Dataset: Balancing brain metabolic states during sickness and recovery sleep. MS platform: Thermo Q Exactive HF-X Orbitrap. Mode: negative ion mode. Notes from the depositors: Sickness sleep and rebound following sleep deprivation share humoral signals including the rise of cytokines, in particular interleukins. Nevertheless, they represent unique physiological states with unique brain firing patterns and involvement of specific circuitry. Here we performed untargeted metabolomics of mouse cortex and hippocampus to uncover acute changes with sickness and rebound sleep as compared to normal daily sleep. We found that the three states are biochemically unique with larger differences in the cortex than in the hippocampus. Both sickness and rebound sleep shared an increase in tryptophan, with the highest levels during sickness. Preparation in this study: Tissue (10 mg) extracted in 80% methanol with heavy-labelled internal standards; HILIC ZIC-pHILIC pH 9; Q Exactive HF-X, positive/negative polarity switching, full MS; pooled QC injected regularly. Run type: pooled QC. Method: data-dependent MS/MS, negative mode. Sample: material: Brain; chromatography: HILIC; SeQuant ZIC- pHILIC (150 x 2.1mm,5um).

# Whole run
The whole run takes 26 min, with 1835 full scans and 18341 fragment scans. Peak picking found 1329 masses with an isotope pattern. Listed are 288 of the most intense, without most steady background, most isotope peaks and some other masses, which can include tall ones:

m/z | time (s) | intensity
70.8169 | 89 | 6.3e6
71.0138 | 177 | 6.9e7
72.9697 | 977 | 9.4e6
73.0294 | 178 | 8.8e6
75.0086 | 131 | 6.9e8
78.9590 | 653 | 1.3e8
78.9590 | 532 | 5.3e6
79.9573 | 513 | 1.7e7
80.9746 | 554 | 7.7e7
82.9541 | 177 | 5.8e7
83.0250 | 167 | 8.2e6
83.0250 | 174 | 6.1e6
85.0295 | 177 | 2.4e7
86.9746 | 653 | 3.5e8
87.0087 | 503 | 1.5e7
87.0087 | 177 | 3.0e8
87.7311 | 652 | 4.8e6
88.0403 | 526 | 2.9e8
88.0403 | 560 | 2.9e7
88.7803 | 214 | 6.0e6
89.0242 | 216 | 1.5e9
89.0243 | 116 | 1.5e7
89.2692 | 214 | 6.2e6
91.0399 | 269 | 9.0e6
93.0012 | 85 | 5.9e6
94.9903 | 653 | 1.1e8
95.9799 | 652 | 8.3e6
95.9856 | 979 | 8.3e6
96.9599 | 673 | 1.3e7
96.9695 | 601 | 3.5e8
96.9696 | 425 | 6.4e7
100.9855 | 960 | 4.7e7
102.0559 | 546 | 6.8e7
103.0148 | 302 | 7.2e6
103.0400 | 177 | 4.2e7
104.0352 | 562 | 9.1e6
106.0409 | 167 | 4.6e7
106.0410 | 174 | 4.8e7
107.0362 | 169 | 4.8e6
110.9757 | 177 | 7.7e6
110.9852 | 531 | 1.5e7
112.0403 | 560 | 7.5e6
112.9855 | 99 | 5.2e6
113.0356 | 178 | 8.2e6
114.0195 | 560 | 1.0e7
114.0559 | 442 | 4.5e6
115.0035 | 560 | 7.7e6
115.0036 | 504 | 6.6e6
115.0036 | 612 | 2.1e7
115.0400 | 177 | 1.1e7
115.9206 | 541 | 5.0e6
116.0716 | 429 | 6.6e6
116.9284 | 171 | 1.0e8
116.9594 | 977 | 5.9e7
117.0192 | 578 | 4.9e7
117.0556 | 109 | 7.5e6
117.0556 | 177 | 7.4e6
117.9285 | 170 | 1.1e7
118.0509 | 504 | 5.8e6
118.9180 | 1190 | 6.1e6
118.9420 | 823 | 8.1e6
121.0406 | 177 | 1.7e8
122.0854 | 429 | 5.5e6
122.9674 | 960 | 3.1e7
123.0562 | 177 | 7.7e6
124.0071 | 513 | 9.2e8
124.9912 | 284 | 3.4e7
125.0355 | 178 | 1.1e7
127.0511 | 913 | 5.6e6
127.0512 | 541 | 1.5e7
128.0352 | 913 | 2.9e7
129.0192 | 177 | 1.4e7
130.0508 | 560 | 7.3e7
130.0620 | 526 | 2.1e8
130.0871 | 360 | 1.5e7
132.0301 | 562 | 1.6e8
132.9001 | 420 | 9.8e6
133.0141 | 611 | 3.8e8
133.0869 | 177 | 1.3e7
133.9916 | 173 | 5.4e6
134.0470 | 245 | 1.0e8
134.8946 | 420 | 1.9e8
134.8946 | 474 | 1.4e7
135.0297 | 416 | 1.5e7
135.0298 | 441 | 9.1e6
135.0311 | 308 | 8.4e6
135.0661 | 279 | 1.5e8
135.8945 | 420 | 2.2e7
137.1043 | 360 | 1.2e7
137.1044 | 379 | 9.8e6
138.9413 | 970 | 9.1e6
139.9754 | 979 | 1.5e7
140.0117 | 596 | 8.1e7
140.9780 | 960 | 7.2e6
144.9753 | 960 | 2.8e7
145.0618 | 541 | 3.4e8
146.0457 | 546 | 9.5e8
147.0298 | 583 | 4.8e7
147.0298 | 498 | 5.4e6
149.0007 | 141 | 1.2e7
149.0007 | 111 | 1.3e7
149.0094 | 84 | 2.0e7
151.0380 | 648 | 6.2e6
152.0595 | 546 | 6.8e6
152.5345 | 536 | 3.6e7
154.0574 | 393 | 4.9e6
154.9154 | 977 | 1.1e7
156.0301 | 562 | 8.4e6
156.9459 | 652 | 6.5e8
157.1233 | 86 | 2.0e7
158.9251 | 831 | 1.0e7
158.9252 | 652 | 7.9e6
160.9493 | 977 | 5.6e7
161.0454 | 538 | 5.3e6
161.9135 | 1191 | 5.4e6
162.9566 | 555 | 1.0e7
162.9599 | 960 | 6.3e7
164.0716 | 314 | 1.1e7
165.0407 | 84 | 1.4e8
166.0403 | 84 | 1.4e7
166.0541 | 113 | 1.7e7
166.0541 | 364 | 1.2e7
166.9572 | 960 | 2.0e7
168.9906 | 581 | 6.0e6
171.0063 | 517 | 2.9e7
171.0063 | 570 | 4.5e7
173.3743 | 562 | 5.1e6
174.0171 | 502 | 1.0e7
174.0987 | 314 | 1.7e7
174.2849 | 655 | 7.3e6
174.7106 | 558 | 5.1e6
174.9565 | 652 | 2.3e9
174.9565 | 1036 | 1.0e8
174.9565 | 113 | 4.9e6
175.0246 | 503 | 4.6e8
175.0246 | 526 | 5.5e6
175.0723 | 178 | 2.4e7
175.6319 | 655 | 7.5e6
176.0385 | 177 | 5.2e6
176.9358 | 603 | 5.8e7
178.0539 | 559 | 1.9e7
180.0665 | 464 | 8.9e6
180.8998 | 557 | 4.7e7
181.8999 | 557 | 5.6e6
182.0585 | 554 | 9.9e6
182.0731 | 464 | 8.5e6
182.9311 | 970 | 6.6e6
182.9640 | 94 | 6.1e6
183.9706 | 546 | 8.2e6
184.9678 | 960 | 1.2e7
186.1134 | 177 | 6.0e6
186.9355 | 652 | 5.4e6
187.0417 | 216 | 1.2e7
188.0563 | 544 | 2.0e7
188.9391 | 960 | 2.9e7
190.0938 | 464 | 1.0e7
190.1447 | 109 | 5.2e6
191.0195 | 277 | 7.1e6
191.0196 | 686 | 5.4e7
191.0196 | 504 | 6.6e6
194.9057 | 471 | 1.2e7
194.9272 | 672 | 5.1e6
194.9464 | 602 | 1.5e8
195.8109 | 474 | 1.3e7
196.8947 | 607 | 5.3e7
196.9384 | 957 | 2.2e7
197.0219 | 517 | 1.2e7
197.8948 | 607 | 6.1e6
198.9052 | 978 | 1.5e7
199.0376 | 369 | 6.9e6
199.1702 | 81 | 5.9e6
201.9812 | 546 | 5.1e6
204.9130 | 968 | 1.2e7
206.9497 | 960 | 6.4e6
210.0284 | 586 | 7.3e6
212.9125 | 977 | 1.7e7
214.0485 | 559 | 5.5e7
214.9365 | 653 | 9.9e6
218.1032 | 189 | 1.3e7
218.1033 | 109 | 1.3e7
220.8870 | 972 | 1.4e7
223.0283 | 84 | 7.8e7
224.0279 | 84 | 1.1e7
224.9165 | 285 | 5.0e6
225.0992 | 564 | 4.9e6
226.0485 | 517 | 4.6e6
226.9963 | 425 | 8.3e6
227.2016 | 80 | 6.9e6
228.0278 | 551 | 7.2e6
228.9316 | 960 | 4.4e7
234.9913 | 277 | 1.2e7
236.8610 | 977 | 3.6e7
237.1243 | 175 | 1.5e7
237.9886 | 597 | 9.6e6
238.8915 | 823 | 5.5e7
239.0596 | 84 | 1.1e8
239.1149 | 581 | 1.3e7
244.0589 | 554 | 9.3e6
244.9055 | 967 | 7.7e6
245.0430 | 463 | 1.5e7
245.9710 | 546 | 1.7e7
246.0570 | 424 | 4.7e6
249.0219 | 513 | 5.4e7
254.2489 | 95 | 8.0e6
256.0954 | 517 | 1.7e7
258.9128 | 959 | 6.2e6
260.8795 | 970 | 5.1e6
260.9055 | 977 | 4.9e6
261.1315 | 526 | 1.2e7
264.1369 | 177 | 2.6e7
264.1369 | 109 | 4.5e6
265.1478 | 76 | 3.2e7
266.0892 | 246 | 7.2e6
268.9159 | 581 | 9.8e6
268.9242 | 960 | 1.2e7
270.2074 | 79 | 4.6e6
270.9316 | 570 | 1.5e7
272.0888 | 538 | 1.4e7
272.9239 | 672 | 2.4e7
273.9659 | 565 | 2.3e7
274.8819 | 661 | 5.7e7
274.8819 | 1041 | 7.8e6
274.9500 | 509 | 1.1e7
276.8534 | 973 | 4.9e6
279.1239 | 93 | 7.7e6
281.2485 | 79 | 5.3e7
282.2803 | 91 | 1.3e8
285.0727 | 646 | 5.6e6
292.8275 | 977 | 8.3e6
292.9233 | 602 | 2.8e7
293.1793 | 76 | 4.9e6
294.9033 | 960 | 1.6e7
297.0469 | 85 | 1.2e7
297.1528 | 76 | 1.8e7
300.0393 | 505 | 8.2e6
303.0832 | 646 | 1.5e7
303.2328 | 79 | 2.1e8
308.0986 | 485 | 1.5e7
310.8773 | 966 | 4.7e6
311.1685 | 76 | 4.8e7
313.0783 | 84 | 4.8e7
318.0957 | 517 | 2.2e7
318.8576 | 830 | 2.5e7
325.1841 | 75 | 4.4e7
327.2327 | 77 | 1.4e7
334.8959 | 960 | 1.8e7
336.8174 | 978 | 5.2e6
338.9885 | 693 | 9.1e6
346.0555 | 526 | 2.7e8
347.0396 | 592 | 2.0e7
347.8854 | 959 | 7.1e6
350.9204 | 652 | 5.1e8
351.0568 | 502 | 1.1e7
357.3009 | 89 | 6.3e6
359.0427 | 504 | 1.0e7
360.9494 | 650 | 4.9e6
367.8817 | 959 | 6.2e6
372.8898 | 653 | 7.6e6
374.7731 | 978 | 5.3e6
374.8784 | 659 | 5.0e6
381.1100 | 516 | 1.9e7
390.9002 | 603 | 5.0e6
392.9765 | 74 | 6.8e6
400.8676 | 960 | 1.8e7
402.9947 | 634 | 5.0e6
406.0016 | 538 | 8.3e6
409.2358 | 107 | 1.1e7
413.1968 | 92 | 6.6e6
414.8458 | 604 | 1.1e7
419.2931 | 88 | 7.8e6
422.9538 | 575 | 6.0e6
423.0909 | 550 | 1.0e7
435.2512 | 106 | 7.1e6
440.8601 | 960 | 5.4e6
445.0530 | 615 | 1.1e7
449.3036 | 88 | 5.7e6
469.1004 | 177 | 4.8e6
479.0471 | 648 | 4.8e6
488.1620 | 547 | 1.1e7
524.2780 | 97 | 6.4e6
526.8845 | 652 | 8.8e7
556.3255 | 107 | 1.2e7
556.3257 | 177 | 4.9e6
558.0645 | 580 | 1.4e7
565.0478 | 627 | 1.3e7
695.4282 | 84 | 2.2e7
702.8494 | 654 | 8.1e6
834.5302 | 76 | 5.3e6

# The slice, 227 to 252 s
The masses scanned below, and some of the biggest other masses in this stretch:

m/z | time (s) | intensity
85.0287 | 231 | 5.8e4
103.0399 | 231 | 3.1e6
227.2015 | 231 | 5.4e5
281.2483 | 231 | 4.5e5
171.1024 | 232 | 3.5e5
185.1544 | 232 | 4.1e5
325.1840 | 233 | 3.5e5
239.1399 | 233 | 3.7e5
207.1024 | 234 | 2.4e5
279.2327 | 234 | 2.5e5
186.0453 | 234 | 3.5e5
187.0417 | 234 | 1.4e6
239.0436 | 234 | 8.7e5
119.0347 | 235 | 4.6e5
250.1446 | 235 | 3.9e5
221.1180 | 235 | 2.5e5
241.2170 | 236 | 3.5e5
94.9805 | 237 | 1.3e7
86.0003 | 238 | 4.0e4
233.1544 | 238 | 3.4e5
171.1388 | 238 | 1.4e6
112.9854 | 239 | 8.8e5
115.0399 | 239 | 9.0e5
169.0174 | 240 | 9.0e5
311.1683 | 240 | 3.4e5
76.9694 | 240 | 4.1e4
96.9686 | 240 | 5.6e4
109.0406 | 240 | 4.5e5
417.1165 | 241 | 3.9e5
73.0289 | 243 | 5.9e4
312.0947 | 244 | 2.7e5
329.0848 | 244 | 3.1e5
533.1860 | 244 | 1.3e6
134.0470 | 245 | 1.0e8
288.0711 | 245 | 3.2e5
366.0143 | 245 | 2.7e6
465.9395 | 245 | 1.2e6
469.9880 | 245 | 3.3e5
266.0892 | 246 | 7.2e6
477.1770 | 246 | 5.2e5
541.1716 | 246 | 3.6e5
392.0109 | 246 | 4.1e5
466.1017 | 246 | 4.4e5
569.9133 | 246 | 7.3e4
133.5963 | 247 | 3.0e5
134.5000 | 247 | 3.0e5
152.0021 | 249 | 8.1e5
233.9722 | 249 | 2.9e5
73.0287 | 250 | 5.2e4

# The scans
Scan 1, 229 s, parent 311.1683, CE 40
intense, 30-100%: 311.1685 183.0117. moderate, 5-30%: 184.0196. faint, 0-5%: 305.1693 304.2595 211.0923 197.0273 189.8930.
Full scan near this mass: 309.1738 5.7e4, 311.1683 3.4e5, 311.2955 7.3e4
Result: Likely formula C17H28O3S ([M-H]-, ion C17H27O3S-). Class: Benzene and substituted derivatives.
Possible structures for C17H28O3S [M-H]- (probability):
4-undecan-3-ylbenzenesulfonic acid, CCCCCCCCC(CC)c1ccc(S(=O)(=O)O)cc1 (0.13)
4-undecan-6-ylbenzenesulfonic acid, CCCCCC(CCCCC)c1ccc(S(=O)(=O)O)cc1 (0.11)
C11-LAS, CCCCCCC(CCCC)c1ccc(S(=O)(=O)O)cc1 (0.07)
4-undecan-2-ylbenzenesulfonic acid, CCCCCCCCCC(C)c1ccc(S(=O)(=O)O)cc1 (0.07)
something else (0.62)

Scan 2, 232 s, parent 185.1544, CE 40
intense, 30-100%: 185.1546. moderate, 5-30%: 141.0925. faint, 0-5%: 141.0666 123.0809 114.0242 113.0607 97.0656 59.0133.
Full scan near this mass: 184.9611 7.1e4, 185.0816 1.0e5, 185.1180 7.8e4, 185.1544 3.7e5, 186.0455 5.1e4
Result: Likely formula C11H22O2 ([M-H]-, ion C11H21O2-).

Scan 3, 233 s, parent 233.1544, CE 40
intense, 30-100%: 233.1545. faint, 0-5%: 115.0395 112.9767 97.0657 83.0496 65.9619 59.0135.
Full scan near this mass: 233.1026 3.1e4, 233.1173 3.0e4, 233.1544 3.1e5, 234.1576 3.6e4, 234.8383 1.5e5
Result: Ion formula C15H21O2-; adduct and structure open.

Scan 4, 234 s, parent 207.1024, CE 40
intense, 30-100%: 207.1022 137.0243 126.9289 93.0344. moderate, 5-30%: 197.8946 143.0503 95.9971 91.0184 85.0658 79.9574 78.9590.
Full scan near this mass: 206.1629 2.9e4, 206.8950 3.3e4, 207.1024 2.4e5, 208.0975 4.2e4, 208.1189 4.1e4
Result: Likely formula C12H16O3 ([M-H]-, ion C12H15O3-). Class: Benzene and substituted derivatives.
Possible structures for C12H16O3 [M-H]- (probability):
Isoamyl salicylate, CC(C)CCOC(=O)c1ccccc1O (0.32)
Amyl salicylate, CCCCCOC(=O)c1ccccc1O (0.21)
2-methylbutyl 2-hydroxybenzoate, CCC(C)COC(=O)c1ccccc1O (0.04)
something else (0.43)

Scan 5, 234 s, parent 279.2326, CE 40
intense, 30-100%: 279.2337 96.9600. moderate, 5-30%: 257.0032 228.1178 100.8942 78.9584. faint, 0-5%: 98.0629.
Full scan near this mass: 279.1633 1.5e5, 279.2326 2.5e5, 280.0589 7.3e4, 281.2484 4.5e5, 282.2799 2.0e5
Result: Best ion formula, uncertain: C18H31O2-.

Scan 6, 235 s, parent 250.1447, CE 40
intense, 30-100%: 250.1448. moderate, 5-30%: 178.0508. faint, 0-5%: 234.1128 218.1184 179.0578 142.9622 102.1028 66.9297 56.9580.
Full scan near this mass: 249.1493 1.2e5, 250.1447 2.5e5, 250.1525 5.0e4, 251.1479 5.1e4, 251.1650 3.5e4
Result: Likely formula C14H21NO3 ([M-H]-, ion C14H20NO3-).

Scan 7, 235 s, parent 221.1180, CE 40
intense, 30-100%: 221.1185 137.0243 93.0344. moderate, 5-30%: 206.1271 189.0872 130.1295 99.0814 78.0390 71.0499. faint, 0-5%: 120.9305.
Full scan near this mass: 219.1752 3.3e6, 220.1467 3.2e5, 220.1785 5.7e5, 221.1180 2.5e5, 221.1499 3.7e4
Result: [M-H]- of C13H18O3; a weak lead is Hexyl salicylate, CCCCCCOC(=O)c1ccccc1O or something close to it.
Possible structures for C13H18O3 [M-H]- (probability):
Hexyl salicylate, CCCCCCOC(=O)c1ccccc1O (0.39)
something else (0.61)

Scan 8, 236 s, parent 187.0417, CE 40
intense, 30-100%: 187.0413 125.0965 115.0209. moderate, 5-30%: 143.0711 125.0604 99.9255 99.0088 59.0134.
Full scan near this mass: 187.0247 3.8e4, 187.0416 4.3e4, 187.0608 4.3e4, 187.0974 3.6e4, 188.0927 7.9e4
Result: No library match. No confident formula. Small ions: 125.0604 C7H9O2-, 99.0088 C4H3O3-, 59.0134 C2H3O2-. The spectrum may be mixed.

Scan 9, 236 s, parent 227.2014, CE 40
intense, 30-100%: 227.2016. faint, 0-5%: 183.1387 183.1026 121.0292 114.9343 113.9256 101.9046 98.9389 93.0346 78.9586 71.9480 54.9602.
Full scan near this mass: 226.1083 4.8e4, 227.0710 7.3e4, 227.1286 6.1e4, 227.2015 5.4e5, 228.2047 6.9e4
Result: Likely formula C14H28O2 ([M-H]-, ion C14H27O2-).

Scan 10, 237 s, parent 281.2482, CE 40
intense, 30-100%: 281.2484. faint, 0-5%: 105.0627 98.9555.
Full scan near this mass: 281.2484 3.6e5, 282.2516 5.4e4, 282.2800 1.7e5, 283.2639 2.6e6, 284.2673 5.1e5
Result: Ion formula C18H33O2-; adduct and structure open. This scan alone may not settle the call.

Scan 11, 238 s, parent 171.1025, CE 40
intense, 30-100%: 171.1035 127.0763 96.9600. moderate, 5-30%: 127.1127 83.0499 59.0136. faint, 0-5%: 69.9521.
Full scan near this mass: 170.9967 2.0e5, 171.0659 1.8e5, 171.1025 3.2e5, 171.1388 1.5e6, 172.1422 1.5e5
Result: Best ion formula, uncertain: C9H15O3-. The spectrum may be mixed.

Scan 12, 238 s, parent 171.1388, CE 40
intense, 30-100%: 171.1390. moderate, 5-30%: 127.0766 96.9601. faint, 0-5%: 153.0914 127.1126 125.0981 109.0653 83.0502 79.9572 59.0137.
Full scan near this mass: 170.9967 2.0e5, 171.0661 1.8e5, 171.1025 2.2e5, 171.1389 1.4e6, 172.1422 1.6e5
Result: Likely formula C10H20O2 ([M-H]-, ion C10H19O2-).

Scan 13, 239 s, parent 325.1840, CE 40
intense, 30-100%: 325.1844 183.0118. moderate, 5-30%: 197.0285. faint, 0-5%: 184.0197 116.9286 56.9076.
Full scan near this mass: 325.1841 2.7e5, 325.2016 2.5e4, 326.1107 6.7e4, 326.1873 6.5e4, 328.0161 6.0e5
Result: Likely formula C18H30O3S ([M-H]-, ion C18H29O3S-). Class: Benzene and substituted derivatives.

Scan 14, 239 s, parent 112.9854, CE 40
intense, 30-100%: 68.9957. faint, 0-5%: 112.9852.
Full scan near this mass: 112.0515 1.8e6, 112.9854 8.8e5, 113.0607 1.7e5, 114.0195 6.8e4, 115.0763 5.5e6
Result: [M-H]- of C2HF3O2; a weak lead is Trifluoroacetic acid, O=C(O)C(F)(F)F or something close to it.
Possible structures for C2HF3O2 [M-H]- (probability):
Trifluoroacetic acid, O=C(O)C(F)(F)F (0.49)
something else (0.51)

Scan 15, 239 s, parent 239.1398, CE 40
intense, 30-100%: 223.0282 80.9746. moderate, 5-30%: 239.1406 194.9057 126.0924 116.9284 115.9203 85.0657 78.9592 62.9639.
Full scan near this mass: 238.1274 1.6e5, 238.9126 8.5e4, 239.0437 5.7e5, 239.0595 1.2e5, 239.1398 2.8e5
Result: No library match. No confident formula. Small ions: 126.0924 C7H12NO-, 85.0657 C5H9O-. The spectrum may be mixed.

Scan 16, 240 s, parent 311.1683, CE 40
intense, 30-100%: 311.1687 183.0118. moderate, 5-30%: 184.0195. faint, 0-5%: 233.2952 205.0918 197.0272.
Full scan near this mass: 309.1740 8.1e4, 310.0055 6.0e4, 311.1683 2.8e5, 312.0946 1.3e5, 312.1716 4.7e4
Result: Likely formula C17H28O3S ([M-H]-, ion C17H27O3S-). Class: Benzene and substituted derivatives.
Possible structures for C17H28O3S [M-H]- (probability):
4-undecan-3-ylbenzenesulfonic acid, CCCCCCCCC(CC)c1ccc(S(=O)(=O)O)cc1 (0.13)
4-undecan-6-ylbenzenesulfonic acid, CCCCCC(CCCCC)c1ccc(S(=O)(=O)O)cc1 (0.11)
C11-LAS, CCCCCCC(CCCC)c1ccc(S(=O)(=O)O)cc1 (0.07)
4-undecan-2-ylbenzenesulfonic acid, CCCCCCCCCC(C)c1ccc(S(=O)(=O)O)cc1 (0.07)
something else (0.62)

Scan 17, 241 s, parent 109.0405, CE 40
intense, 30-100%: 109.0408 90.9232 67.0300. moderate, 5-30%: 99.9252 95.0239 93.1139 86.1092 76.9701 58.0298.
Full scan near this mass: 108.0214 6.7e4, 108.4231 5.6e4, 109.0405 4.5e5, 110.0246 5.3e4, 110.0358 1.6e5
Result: Ion formula C5H5N2O-; adduct and structure open. This scan alone may not settle the call.

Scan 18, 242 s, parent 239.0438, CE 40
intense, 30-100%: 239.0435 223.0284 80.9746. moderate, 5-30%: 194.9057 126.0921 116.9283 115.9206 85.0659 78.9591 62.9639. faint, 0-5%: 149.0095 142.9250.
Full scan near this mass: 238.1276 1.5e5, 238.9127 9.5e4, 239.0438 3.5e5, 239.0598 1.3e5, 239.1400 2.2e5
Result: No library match. No confident formula. Small ions: 85.0659 C5H9O-. The spectrum may be mixed.

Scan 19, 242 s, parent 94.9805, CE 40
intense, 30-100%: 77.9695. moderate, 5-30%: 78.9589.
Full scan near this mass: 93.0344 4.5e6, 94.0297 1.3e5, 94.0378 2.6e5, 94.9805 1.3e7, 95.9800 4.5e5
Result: Reads as inorganic or metal-containing ion. This scan alone may not settle the call.

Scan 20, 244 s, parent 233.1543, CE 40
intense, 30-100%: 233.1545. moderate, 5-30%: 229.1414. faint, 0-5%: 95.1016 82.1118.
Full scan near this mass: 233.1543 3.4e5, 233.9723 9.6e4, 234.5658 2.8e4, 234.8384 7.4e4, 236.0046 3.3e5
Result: Best ion formula, uncertain: C15H21O2-.

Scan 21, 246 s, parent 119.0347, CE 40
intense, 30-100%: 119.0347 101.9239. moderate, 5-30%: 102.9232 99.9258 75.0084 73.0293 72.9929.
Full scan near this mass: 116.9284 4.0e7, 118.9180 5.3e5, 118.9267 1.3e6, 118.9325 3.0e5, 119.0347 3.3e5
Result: Reads as inorganic or metal-containing ion. The spectrum may be mixed.

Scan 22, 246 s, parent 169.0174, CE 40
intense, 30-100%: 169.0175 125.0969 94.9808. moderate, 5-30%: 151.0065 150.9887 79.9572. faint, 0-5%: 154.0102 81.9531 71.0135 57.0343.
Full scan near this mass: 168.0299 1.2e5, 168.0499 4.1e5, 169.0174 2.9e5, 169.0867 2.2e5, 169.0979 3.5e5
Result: Best ion formula, uncertain: C4H9O5S-. The spectrum may be mixed.

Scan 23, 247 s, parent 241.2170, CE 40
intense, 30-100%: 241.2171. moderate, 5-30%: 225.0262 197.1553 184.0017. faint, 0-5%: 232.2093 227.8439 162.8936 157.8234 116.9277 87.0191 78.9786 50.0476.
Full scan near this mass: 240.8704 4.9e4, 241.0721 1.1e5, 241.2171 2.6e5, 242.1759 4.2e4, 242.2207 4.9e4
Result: Likely formula C15H30O2 ([M-H]-, ion C15H29O2-).

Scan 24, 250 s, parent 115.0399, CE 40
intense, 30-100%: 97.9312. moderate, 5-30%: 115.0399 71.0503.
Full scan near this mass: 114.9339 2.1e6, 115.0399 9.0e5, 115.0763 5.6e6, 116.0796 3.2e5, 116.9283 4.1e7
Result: Likely formula C5H8O3 ([M-H]-, ion C5H7O3-). The spectrum may be mixed.

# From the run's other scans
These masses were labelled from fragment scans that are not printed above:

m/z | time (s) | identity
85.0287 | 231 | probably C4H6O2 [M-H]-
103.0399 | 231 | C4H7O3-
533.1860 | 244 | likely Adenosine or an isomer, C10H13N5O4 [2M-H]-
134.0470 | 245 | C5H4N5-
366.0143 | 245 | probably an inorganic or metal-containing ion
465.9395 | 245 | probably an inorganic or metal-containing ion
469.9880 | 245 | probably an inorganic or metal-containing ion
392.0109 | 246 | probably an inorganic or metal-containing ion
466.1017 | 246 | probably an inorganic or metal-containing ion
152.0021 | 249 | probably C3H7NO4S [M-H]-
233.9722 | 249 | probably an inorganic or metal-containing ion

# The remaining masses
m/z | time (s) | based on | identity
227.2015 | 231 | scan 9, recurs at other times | probably C14H28O2 [M-H]- (perhaps background, or a peak's tail)
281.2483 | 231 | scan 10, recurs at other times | probably C18H33O2- (perhaps background, or a peak's tail)
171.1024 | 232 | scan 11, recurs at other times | tentatively C9H15O3- (the spectrum may be mixed) (perhaps background, or a peak's tail)
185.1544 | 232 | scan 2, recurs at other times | probably C11H22O2 [M-H]- (perhaps background, or a peak's tail)
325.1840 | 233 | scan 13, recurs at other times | probably C18H30O3S [M-H]- (perhaps background, or a peak's tail)
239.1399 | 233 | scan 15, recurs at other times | no label (perhaps background, or a peak's tail)
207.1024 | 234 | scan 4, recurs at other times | probably C12H16O3 [M-H]- (perhaps background, or a peak's tail)
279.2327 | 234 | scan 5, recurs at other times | tentatively C18H31O2- (perhaps background, or a peak's tail)
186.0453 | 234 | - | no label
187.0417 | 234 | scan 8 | no label
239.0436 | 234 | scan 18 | no label
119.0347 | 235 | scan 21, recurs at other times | probably an inorganic or metal-containing ion (perhaps background, or a peak's tail)
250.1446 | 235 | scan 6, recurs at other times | probably C14H21NO3 [M-H]- (perhaps background, or a peak's tail)
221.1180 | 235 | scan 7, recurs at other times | tentatively Hexyl salicylate or an isomer, C13H18O3 [M-H]- (perhaps background, or a peak's tail)
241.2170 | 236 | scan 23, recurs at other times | probably C15H30O2 [M-H]- (perhaps background, or a peak's tail)
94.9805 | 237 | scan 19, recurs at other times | probably an inorganic or metal-containing ion (perhaps background, or a peak's tail)
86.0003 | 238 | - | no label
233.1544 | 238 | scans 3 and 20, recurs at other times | C15H21O2- (perhaps background, or a peak's tail)
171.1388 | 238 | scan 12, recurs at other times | probably C10H20O2 [M-H]- (perhaps background, or a peak's tail)
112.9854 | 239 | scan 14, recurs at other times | tentatively Trifluoroacetic acid or an isomer, C2HF3O2 [M-H]-, usually a lab contaminant (perhaps background, or a peak's tail)
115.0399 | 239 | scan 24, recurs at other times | probably C5H8O3 [M-H]- (the spectrum may be mixed) (perhaps background, or a peak's tail)
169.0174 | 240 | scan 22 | tentatively C4H9O5S- (the spectrum may be mixed)
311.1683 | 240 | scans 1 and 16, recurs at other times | probably C17H28O3S [M-H]- (perhaps background, or a peak's tail)
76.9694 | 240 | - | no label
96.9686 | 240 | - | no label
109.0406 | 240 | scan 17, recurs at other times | probably C5H5N2O- (perhaps background, or a peak's tail)
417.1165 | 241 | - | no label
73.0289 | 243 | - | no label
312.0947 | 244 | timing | probably [M+HCOO]- of the molecule that gives 533.1860 (likely Adenosine or an isomer)
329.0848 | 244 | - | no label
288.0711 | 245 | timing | probably [M+Na-2H]- of the molecule that gives 533.1860 (likely Adenosine or an isomer)
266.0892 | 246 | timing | probably [M-H]- of the molecule that gives 533.1860 (likely Adenosine or an isomer)
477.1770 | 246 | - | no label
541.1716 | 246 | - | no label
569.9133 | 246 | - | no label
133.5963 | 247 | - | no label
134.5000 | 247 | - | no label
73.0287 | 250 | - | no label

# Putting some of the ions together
- At 244 s, 4 masses probably come from one molecule, likely Adenosine or an isomer (C10H13N5O4): 533.1860 [2M-H]-, 266.0892 [M-H]-, 312.0947 [M+HCOO]- and 288.0711 [M+Na-2H]-.